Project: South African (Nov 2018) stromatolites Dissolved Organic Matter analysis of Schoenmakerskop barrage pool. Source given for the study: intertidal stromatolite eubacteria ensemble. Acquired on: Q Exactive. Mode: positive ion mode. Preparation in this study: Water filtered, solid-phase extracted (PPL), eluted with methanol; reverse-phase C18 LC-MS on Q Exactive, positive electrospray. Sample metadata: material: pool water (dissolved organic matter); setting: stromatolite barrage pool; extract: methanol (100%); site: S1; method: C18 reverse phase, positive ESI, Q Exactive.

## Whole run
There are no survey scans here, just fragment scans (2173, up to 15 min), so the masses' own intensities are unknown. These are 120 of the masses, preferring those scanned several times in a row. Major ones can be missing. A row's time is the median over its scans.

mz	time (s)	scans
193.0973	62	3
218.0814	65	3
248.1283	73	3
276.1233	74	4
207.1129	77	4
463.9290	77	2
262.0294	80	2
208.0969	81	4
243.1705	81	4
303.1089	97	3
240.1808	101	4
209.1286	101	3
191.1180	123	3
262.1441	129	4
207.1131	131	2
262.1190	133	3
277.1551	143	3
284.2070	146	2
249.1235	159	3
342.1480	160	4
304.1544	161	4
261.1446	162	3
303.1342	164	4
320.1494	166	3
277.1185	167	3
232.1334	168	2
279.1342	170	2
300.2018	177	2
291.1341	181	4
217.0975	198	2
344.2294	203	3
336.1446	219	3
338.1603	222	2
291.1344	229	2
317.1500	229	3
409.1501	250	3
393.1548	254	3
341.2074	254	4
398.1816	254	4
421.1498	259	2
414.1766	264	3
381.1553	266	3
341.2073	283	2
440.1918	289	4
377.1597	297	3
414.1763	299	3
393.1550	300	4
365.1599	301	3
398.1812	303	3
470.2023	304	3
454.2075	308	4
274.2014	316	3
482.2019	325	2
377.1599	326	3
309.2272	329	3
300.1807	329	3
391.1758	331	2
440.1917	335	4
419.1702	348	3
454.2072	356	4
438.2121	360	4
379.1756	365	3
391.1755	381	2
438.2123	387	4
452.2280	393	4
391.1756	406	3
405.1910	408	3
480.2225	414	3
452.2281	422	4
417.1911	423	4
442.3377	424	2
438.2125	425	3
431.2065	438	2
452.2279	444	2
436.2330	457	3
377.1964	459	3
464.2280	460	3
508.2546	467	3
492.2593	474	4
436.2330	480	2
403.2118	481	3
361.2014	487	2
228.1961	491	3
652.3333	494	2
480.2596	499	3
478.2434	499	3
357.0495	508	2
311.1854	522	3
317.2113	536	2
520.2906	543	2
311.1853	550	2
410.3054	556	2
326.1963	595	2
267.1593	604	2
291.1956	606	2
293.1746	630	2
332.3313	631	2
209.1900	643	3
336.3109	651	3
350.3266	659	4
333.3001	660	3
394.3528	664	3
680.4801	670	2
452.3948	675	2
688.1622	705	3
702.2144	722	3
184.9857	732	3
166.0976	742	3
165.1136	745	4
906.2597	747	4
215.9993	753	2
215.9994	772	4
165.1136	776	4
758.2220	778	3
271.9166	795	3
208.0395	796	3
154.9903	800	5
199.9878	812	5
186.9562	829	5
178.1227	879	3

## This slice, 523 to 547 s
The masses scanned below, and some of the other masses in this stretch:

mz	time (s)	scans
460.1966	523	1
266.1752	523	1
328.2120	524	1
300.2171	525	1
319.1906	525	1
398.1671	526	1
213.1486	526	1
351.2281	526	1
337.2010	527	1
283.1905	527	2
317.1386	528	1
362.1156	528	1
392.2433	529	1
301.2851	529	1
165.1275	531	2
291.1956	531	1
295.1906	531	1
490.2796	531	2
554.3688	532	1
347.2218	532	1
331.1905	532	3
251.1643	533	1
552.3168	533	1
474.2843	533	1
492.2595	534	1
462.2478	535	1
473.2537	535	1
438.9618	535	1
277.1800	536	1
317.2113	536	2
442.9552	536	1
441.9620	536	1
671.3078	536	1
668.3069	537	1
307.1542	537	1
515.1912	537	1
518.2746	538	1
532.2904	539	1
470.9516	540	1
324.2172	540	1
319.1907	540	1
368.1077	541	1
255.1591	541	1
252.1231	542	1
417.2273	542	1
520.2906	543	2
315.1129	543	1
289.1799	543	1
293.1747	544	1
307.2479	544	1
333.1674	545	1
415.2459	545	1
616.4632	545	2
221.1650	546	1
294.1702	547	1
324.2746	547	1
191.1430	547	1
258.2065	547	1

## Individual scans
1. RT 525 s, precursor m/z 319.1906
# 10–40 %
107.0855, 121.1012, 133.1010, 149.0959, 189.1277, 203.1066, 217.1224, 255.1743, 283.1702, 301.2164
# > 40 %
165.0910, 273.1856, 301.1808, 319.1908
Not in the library, but it fragments like 3,8,12,16-tetramethyl-7,18-dioxatricyclo[13.3.0.06,8]octadeca-2,11,15-trien-17-one (CC1=CCCC2(C)OC2CCC(C)=CC2OC(=O)C(C)=C2CC1) offset by +1.9793 = +O -CH2. That gives C19H26O4 ([M+H]+). The scaffold is a hypothesis.
Assigned peaks:
107.0855: C8H11+
121.1012: C9H13+ (C10H14O4 lost)
133.1010: C10H13+ (C9H14O4 lost)
149.0959: C10H13O+ (C9H14O3 lost)
165.0910: C10H13O2+ (C9H14O2 lost)
189.1277: C13H17O+ (C6H10O3 lost)
203.1066: C13H15O2+ (C6H12O2 lost)
255.1743: C18H23O+ (CH2O2 + H2O lost)
273.1856: C18H25O2+ (CH2O2 lost)
283.1702: C19H23O2+ (2 H2O lost)
319.1908: precursor

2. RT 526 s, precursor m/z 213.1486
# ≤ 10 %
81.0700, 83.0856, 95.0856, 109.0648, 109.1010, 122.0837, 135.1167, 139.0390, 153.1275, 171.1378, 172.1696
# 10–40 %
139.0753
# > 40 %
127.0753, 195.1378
The ion is C12H21O3+. Estimated probability 1.00.
Assigned peaks:
81.0700: C6H9+ (C6H12O3 lost)
83.0856: C6H11+ (C6H10O3 lost)
109.0648: C7H9O+ (C5H12O2 lost)
127.0753: C7H11O2+ (C5H10O lost)
139.0753: C8H11O2+ (C4H10O lost)
153.1275: C10H17O+ (C2H4O2 lost)
195.1378: C12H19O2+ (H2O lost)

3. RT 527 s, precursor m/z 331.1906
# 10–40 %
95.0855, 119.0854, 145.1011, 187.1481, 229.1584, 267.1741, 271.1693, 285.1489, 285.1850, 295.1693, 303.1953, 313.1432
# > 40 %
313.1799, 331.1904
The ion is C20H27O4+. Estimated probability 1.00.
Assigned peaks:
95.0855: C7H11+
119.0854: C9H11+
145.1011: C11H13+ (C9H14O4 lost)
187.1481: C14H19+ (C6H8O4 lost)
229.1584: C16H21O+ (C4H6O3 lost)
267.1741: C19H23O+ (CH2O2 + H2O lost)
271.1693: C18H23O2+ (C2H4O2 lost)
285.1489: C18H21O3+ (C2H6O lost)
285.1850: C19H25O2+ (CH2O2 lost)
295.1693: C20H23O2+ (2 H2O lost)
303.1953: C19H27O3+ (CO lost)
313.1799: C20H25O3+ (H2O lost)
331.1904: precursor

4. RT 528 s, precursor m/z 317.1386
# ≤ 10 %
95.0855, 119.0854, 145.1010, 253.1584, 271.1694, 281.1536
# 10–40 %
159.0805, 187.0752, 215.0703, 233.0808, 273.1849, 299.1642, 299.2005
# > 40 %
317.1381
The ion is C18H21O5+. Estimated probability 1.00.
Assigned peaks:
95.0855: C7H11+
119.0854: C9H11+ (C9H10O5 lost)
145.1010: C11H13+ (C7H8O5 lost)
159.0805: C11H11O+ (C7H10O4 lost)
187.0752: C12H11O2+ (C6H10O3 lost)
215.0703: C13H11O3+ (C5H10O2 lost)
233.0808: C13H13O4+ (C5H8O lost)
317.1381: precursor

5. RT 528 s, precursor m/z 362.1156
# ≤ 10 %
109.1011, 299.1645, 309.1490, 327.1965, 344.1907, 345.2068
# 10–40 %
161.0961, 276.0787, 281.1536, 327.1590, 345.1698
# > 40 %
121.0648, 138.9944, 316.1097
Tentative: bezafibrate (C19H20ClNO4, [M+H]+), CC(C)(Oc1ccc(CCNC(=O)c2ccc(Cl)cc2)cc1)C(=O)O, or a close isomer. Belongs to Benzene and substituted derivatives.
Assigned peaks:
121.0648: C8H9O+
138.9944: C7H4ClO+
161.0961: C11H13O+
276.0787: C15H15ClNO2+ (C4H6O2 lost)
316.1097: C18H19ClNO2+ (CH2O2 lost)

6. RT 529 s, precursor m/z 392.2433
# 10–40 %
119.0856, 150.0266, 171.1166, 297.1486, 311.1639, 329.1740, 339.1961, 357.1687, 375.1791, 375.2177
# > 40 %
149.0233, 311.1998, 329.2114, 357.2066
Likely formula C22H30O5 ([M+NH4]+, ion C22H34NO5+). Estimated probability 0.98.
Assigned peaks:
119.0856: C9H11+
149.0233: C8H5O3+
171.1166: C13H15+
297.1486: C19H21O3+
311.1639: C20H23O3+
311.1998: C21H27O2+
329.1740: C20H25O4+
329.2114: C21H29O3+ (CH5NO2 lost)
339.1961: C22H27O3+ (2 H2O + NH3 lost)
357.2066: C22H29O4+ (H2O + NH3 lost)

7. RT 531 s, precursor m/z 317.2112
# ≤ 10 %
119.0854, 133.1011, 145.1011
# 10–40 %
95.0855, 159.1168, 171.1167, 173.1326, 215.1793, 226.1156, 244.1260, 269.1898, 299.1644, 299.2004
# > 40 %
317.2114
The ion is C20H29O3+. Estimated probability 0.99.
Assigned peaks:
95.0855: C7H11+
119.0854: C9H11+ (C11H18O3 lost)
133.1011: C10H13+ (C10H16O3 lost)
145.1011: C11H13+ (C9H16O3 lost)
159.1168: C12H15+ (C8H14O3 lost)
171.1167: C13H15+ (C7H14O3 lost)
173.1326: C13H17+ (C7H12O3 lost)
215.1793: C16H23+ (C4H6O3 lost)
269.1898: C19H25O+ (CH4O2 lost)
299.2004: C20H27O2+ (H2O lost)
317.2114: precursor

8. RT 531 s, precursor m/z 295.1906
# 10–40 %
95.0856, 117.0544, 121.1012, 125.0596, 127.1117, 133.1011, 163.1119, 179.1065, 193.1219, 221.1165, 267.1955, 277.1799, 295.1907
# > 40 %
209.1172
Likely formula C17H26O4 ([M+H]+, ion C17H27O4+). Estimated probability 0.84.
Assigned peaks:
95.0856: C7H11+
117.0544: C5H9O3+ (C12H18O lost)
121.1012: C9H13+ (C8H14O4 lost)
125.0596: C7H9O2+ (C10H18O2 lost)
127.1117: C8H15O+ (C9H12O3 lost)
133.1011: C10H13+ (C7H14O4 lost)
163.1119: C11H15O+ (C6H12O3 lost)
179.1065: C11H15O2+ (C6H12O2 lost)
193.1219: C12H17O2+ (C5H10O2 lost)
209.1172: C12H17O3+ (C5H10O lost)
221.1165: C13H17O3+ (C4H10O lost)
267.1955: C16H27O3+ (CO lost)
277.1799: C17H25O3+ (H2O lost)
295.1907: precursor

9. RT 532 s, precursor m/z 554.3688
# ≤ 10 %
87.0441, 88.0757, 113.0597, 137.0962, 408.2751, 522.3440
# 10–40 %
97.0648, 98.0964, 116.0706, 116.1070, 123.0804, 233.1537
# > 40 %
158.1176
Likely formula C30H51NO8 ([M+H]+, ion C30H52NO8+). Estimated probability 0.96. Likely class: Organooxygen compounds.
Chance of each structure:
CCC1OC(=O)C(C)=CC(C)C(OC2OC(C)CC(N(C)C)C2O)C(C)(OC)CC(C)C(=O)C(C)=CC1(C)O as [M+H]+ 0.25
CCC1OC(=O)C(C)C(O)C(C)C(OC2OC(C)CC(N(C)C)C2O)C(C)(OC)CC(C)C(=O)C(C)=CC1(C)O as [M+H-H2O]+ 0.06
CCC1OC(=O)C(C)C(O)C(C)C(OC2OC(C)CC(N(C)C)C2O)C(C)(OC)CC(C)=C2OC1(C)C=C2C as [M+H]+ 0.06
CCC1OC(=O)C(C)C(=O)C(C)C(OC2OC(C)CC(N(C)C)C2O)C(C)(OC)CC(C)C(=O)C(C)=CC1C as [M+H]+ (in silico) 0.03
none of these 0.60
Assigned peaks:
87.0441: C4H7O2+
97.0648: C6H9O+
98.0964: C6H12N+
113.0597: C6H9O2+
116.0706: C5H10NO2+
116.1070: C6H14NO+
123.0804: C8H11O+
158.1176: C8H16NO2+
233.1537: C15H21O2+

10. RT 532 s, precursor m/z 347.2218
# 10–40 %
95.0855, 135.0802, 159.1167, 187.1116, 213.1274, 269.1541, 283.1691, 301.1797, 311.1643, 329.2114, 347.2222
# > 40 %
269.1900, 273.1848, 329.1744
The ion is C21H31O4+. A better scan would help confirm this. Estimated probability 0.95.
Assigned peaks:
95.0855: C7H11+
135.0802: C9H11O+
159.1167: C12H15+ (C9H16O4 lost)
187.1116: C13H15O+ (C8H16O3 lost)
213.1274: C15H17O+ (C6H14O3 lost)
269.1541: C18H21O2+
269.1900: C19H25O+ (C2H6O3 lost)
273.1848: C18H25O2+ (C3H6O2 lost)
283.1691: C19H23O2+
301.1797: C19H25O3+ (C2H6O lost)
329.2114: C21H29O3+ (H2O lost)
347.2222: precursor

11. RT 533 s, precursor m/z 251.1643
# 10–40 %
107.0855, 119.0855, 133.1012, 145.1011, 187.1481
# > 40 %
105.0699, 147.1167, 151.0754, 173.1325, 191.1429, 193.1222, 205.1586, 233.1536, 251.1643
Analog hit: parthenolide | C=C1C(=O)OC2C1CCC(C)=CCCC1(C)OC21 | [M+H]+ | delta +2.0157 | +H2. Likely C15H22O3, observed as [M+H]+. Most simply two more hydrogens (a reduced form), position undetermined. The scaffold is a hypothesis.
Assigned peaks:
105.0699: C8H9+ (C7H14O3 lost)
107.0855: C8H11+ (C7H12O3 lost)
119.0855: C9H11+ (C6H12O3 lost)
133.1012: C10H13+ (C5H10O3 lost)
145.1011: C11H13+ (C4H10O3 lost)
147.1167: C11H15+ (C4H8O3 lost)
151.0754: C9H11O2+ (C6H12O lost)
173.1325: C13H17+ (C2H6O3 lost)
187.1481: C14H19+ (CH2O2 + H2O lost)
191.1429: C13H19O+ (C2H4O2 lost)
193.1222: C12H17O2+ (C3H6O lost)
205.1586: C14H21O+ (CH2O2 lost)
233.1536: C15H21O2+ (H2O lost)
251.1643: precursor

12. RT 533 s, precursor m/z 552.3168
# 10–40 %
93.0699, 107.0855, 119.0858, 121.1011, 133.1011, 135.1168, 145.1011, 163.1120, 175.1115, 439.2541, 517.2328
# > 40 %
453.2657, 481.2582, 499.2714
Likely formula C29H42O9 ([M+NH4]+, ion C29H46NO9+). Estimated probability 0.93.
Assigned peaks:
93.0699: C7H9+
107.0855: C8H11+
119.0858: C9H11+
121.1011: C9H13+
133.1011: C10H13+
135.1168: C10H15+
145.1011: C11H13+
163.1120: C11H15O+
175.1115: C12H15O+
481.2582: C29H37O6+

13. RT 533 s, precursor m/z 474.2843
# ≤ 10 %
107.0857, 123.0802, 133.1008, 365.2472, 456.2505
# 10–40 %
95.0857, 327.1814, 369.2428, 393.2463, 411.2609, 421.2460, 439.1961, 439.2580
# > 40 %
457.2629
Tentative composition C27H40NO6+.

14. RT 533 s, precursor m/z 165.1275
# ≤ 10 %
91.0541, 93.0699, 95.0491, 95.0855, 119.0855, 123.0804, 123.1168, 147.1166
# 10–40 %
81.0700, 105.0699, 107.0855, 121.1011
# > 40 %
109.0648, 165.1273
The ion is C11H17O+. Estimated probability 1.00.
Assigned peaks:
81.0700: C6H9+ (C5H8O lost)
91.0541: C7H7+ (C4H10O lost)
93.0699: C7H9+ (C4H8O lost)
95.0491: C6H7O+ (C5H10 lost)
95.0855: C7H11+ (C4H6O lost)
105.0699: C8H9+ (C3H8O lost)
107.0855: C8H11+ (C3H6O lost)
109.0648: C7H9O+ (C4H8 lost)
119.0855: C9H11+ (C2H6O lost)
121.1011: C9H13+ (C2H4O lost)
123.0804: C8H11O+ (C3H6 lost)
123.1168: C9H15+ (C2H2O lost)
147.1166: C11H15+ (H2O lost)
165.1273: precursor

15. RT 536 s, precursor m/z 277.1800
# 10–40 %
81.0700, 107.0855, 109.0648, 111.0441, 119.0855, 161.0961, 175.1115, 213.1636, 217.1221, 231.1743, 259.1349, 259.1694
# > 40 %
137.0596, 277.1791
Appears at about the same time as scan 8, and the two masses fit one molecule, C17H26O4, as [M+H]+ there and [M+H-H2O]+ here. The ion is then C17H25O3+.
Assigned peaks:
81.0700: C6H9+ (C11H16O3 lost)
107.0855: C8H11+ (C9H14O3 lost)
109.0648: C7H9O+ (C10H16O2 lost)
111.0441: C6H7O2+ (C11H18O lost)
119.0855: C9H11+ (C8H14O3 lost)
137.0596: C8H9O2+ (C9H16O lost)
161.0961: C11H13O+ (C6H12O2 lost)
175.1115: C12H15O+ (C5H10O2 lost)
213.1636: C16H21+ (CH2O2 + H2O lost)
217.1221: C14H17O2+ (C3H8O lost)
231.1743: C16H23O+ (CH2O2 lost)
259.1694: C17H23O2+ (H2O lost)
277.1791: precursor

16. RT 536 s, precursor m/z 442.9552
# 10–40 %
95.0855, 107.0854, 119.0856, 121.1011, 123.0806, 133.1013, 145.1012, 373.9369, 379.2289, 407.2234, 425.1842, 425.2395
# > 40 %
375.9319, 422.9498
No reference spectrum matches. No confident formula. Losses from the precursor: HF to 422.9498. Fragments with one fitting formula: 145.1012 C11H13+, 133.1013 C10H13+, 123.0806 C8H11O+, 121.1011 C9H13+, 119.0856 C9H11+, 107.0854 C8H11+, 95.0855 C7H11+.

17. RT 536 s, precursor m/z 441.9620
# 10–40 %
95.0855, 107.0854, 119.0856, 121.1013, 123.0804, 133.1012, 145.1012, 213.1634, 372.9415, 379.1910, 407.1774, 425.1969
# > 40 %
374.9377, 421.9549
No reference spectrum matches. No confident formula. Losses from the precursor: HF to 421.9549. Fragments with one fitting formula: 145.1012 C11H13+, 133.1012 C10H13+, 123.0804 C8H11O+, 121.1013 C9H13+, 119.0856 C9H11+, 107.0854 C8H11+, 95.0855 C7H11+.

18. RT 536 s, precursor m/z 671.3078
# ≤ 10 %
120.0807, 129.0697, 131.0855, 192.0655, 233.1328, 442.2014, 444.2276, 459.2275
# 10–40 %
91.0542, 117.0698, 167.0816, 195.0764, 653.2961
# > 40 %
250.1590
Likely formula C37H42N4O8 ([M+H]+, ion C37H43N4O8+). Estimated probability 0.93.
Assigned peaks:
91.0542: C7H7+
117.0698: C9H9+
120.0807: C8H10N+
129.0697: C10H9+
131.0855: C10H11+
167.0816: C8H11N2O2+
192.0655: C10H10NO3+
195.0764: C9H11N2O3+
233.1328: C18H17+
250.1590: C18H20N+
442.2014: C28H28NO4+
444.2276: C27H30N3O3+
459.2275: C28H31N2O4+
653.2961: C37H41N4O7+ (H2O lost)

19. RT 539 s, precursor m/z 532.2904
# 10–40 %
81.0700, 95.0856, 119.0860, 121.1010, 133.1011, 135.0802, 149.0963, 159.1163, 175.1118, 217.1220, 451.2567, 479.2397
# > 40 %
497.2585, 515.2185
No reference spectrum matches. No confident formula. Fragments with one fitting formula: 159.1163 C12H15+, 149.0963 C10H13O+, 135.0802 C9H11O+, 133.1011 C10H13+, 121.1010 C9H13+, 119.0860 C9H11+, 95.0856 C7H11+, 81.0700 C6H9+.

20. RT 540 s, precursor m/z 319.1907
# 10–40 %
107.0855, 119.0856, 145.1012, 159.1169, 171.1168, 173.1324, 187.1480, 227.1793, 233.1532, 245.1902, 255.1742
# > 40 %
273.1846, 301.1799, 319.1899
Level 3: related to the [M+H-H2O]+ ion of artemisinin, CC1CCC2C(C)C(=O)OC3OC4(C)CCC1C32OO4, with +C4H6 (+54.0470 Da). Ion formula C19H27O4+. Treat the relationship as a lead only.
Assigned peaks:
107.0855: C8H11+
119.0856: C9H11+
145.1012: C11H13+ (C8H14O4 lost)
159.1169: C12H15+ (C7H12O4 lost)
171.1168: C13H15+ (C6H12O4 lost)
173.1324: C13H17+ (C6H10O4 lost)
187.1480: C14H19+ (C5H8O4 lost)
227.1793: C17H23+ (C2H4O4 lost)
233.1532: C15H21O2+ (C4H6O2 lost)
245.1902: C17H25O+ (C2H2O3 lost)
255.1742: C18H23O+ (CH2O2 + H2O lost)
273.1846: C18H25O2+ (CH2O2 lost)
301.1799: C19H25O3+ (H2O lost)
319.1899: precursor

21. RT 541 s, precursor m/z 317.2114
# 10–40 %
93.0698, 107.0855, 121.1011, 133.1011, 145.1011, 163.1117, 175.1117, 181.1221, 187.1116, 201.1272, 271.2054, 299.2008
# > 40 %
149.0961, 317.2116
The ion is C20H29O3+. Estimated probability 1.00.
Assigned peaks:
93.0698: C7H9+
107.0855: C8H11+
121.1011: C9H13+ (C11H16O3 lost)
133.1011: C10H13+ (C10H16O3 lost)
145.1011: C11H13+ (C9H16O3 lost)
149.0961: C10H13O+ (C10H16O2 lost)
163.1117: C11H15O+ (C9H14O2 lost)
175.1117: C12H15O+ (C8H14O2 lost)
181.1221: C11H17O2+ (C9H12O lost)
187.1116: C13H15O+ (C7H14O2 lost)
201.1272: C14H17O+ (C6H12O2 lost)
271.2054: C19H27O+ (CH2O2 lost)
299.2008: C20H27O2+ (H2O lost)
317.2116: precursor

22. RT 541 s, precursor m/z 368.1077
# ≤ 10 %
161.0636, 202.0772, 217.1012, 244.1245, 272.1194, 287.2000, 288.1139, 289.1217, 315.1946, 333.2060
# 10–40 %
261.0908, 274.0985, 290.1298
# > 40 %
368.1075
Likely formula C16H18FN3O4S ([M+H]+, ion C16H19FN3O4S+). Estimated probability 0.74.
Chance of each structure for C16H18FN3O4S [M+H]+:
CC(C)c1nc(N(C)S(C)(=O)=O)nc(-c2ccc(F)cc2)c1C(=O)O 0.28
none of these 0.72
Assigned peaks:
161.0636: C7H13O2S+
202.0772: C11H9FN3+ (C5H10O4S lost)
244.1245: C14H15FN3+ (C2H4O4S lost)
261.0908: C10H17N2O4S+ (C6H2FN lost)
272.1194: C15H15FN3O+ (CH4O3S lost)
274.0985: C14H13FN3O2+ (C2H6O2S lost)
288.1139: C15H15FN3O2+ (CH4O2S lost)
289.1217: C15H16FN3O2+•
290.1298: C15H17FN3O2+ (CH2O2S lost)
368.1075: precursor

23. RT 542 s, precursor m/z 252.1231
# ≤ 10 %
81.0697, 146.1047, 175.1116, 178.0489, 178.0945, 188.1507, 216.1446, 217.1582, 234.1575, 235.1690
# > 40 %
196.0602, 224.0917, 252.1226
Likely CCOC(=O)c1cc(C(=O)OCC)c(C)nc1C (C13H17NO4, [M+H]+). Estimated probability 0.70. Likely class: Pyridines and derivatives.
Chance of each structure for C13H17NO4 [M+H]+:
CCOC(=O)c1cc(C(=O)OCC)c(C)nc1C 0.70
diethyl 2-ethylpyridine-3,5-dicarboxylate, CCOC(=O)c1cnc(CC)c(C(=O)OCC)c1 0.08
none of these 0.22
Assigned peaks:
175.1116: C12H15O+ (CH3NO3 lost)
178.0489: C9H8NO3+ (C4H10O lost)
196.0602: C9H10NO4+ (C4H8 lost)
224.0917: C11H14NO4+ (C2H4 lost)
252.1226: precursor

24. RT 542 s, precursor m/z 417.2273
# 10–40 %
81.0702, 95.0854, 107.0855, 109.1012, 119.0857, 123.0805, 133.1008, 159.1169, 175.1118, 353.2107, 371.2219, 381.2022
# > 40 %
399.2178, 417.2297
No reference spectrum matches. No confident formula. Losses from the precursor: CH2O2 to 371.2219, CH2O2 + H2O to 353.2107. Fragments with one fitting formula: 159.1169 C12H15+, 133.1008 C10H13+, 123.0805 C8H11O+, 119.0857 C9H11+, 109.1012 C8H13+, 107.0855 C8H11+, 95.0854 C7H11+, 81.0702 C6H9+.

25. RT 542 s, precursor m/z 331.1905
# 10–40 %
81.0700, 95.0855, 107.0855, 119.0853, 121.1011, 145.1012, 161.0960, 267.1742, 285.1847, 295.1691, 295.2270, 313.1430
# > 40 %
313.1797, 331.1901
The ion is C20H27O4+. Estimated probability 1.00.
Assigned peaks:
81.0700: C6H9+
95.0855: C7H11+
107.0855: C8H11+
119.0853: C9H11+
121.1011: C9H13+
145.1012: C11H13+ (C9H14O4 lost)
161.0960: C11H13O+ (C9H14O3 lost)
267.1742: C19H23O+ (CH2O2 + H2O lost)
285.1847: C19H25O2+ (CH2O2 lost)
295.1691: C20H23O2+ (2 H2O lost)
313.1797: C20H25O3+ (H2O lost)
331.1901: precursor

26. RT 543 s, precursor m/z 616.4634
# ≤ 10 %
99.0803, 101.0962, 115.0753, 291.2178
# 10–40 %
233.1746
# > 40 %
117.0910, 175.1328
[M+NH4]+ of C30H62O11: PPG (10), CC(O)COC(C)COC(C)COC(C)COC(C)COC(C)COC(C)COC(C)COC(C)COC(C)CO, or an isomer much like it. Estimated probability 0.94. Likely class: Organooxygen compounds.
Chance of each structure for C30H62O11 [M+NH4]+:
PPG (10), CC(O)COC(C)COC(C)COC(C)COC(C)COC(C)COC(C)COC(C)COC(C)COC(C)CO 0.48
CC(O)COC(C)COC(C)COC(C)COC(C)COCC(C)OCC(C)OCC(C)OCC(C)OCC(C)O 0.10
none of these 0.42
Assigned peaks:
99.0803: C6H11O+
115.0753: C6H11O2+
117.0910: C6H13O2+
175.1328: C9H19O3+
233.1746: C12H25O4+

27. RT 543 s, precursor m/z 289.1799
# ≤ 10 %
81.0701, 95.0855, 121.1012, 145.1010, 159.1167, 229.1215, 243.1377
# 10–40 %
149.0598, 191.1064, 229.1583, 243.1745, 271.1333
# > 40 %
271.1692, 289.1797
Likely formula C18H24O3 ([M+H]+, ion C18H25O3+). Estimated probability 0.85.
Assigned peaks:
81.0701: C6H9+
95.0855: C7H11+ (C11H14O3 lost)
121.1012: C9H13+ (C9H12O3 lost)
145.1010: C11H13+ (C7H12O3 lost)
149.0598: C9H9O2+ (C9H16O lost)
159.1167: C12H15+ (C6H10O3 lost)
191.1064: C12H15O2+ (C6H10O lost)
229.1215: C15H17O2+ (C3H8O lost)
229.1583: C16H21O+ (C2H4O2 lost)
243.1377: C16H19O2+ (C2H6O lost)
243.1745: C17H23O+ (CH2O2 lost)
271.1692: C18H23O2+ (H2O lost)
289.1797: precursor

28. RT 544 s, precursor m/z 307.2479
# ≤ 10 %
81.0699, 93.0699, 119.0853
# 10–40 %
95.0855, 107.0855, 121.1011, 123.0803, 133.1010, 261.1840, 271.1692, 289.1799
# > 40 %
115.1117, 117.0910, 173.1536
Likely formula C16H34O5 ([M+H]+, ion C16H35O5+). Estimated probability 0.96. Likely class: Organooxygen compounds.
Assigned peaks:
81.0699: C6H9+
93.0699: C7H9+
95.0855: C7H11+
107.0855: C8H11+
115.1117: C7H15O+ (C9H20O4 lost)
117.0910: C6H13O2+ (C10H22O3 lost)
119.0853: C9H11+
121.1011: C9H13+
123.0803: C8H11O+
133.1010: C10H13+
173.1536: C10H21O2+ (C6H14O3 lost)

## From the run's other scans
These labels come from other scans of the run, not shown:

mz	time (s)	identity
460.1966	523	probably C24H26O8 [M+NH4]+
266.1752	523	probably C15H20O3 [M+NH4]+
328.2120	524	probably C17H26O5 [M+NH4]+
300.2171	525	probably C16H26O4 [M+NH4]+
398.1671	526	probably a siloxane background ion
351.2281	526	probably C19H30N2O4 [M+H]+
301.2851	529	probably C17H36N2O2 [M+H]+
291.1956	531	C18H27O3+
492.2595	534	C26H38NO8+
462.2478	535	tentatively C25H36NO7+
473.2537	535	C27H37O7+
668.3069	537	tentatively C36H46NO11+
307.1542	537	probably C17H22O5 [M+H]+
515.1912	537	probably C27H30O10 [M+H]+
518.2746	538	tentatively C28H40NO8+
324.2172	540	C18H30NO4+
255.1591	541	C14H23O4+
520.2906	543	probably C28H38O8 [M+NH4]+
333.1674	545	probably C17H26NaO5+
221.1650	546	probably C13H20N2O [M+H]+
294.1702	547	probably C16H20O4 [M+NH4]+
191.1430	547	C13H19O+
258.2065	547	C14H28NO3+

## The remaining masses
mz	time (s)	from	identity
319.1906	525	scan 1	probably C19H26O4 [M+H]+
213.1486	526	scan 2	C12H21O3+
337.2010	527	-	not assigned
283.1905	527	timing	probably [M+H]+ of the molecule that gives 300.2171 (C16H26O4)
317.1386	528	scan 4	C18H21O5+
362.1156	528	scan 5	tentatively bezafibrate or an isomer, C19H20ClNO4 [M+H]+
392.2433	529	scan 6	probably C22H30O5 [M+NH4]+
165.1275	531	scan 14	C11H17O+
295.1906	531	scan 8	probably C17H26O4 [M+H]+
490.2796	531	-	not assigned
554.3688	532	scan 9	probably C30H51NO8 [M+H]+
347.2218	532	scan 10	probably C21H31O4+
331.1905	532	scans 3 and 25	C20H27O4+
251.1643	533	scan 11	probably C15H22O3 [M+H]+
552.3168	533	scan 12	probably C29H42O9 [M+NH4]+
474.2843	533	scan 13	tentatively C27H40NO6+
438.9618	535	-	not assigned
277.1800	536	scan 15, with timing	probably [M+H-H2O]+ of the molecule that gives 295.1906 (C17H26O4)
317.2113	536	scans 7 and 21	C20H29O3+
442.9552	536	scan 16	not assigned
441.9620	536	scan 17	not assigned
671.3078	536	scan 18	probably C37H42N4O8 [M+H]+
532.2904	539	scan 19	not assigned
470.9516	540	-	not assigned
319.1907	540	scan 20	C19H27O4+
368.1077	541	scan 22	probably C16H18FN3O4S [M+H]+
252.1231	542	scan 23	likely CCOC(=O)c1cc(C(=O)OCC)c(C)nc1C, C13H17NO4 [M+H]+
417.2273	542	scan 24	not assigned
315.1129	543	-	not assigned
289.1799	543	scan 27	probably C18H24O3 [M+H]+
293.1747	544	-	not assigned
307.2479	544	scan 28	probably C16H34O5 [M+H]+
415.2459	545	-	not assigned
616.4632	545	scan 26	PPG (10) or an isomer, C30H62O11 [M+NH4]+, usually a lab contaminant
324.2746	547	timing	probably [M+NH4]+ of the molecule that gives 307.2479 (C16H34O5)

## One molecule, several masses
- At 525 s, 2 masses probably come from one molecule, C16H26O4: 300.2171 [M+NH4]+ and 283.1905 [M+H]+.
- At 531 s, 2 masses probably come from one molecule, C17H26O4: 295.1906 [M+H]+ and 277.1800 [M+H-H2O]+.
- At 544 s, 2 masses probably come from one molecule, C16H34O5: 307.2479 [M+H]+ and 324.2746 [M+NH4]+.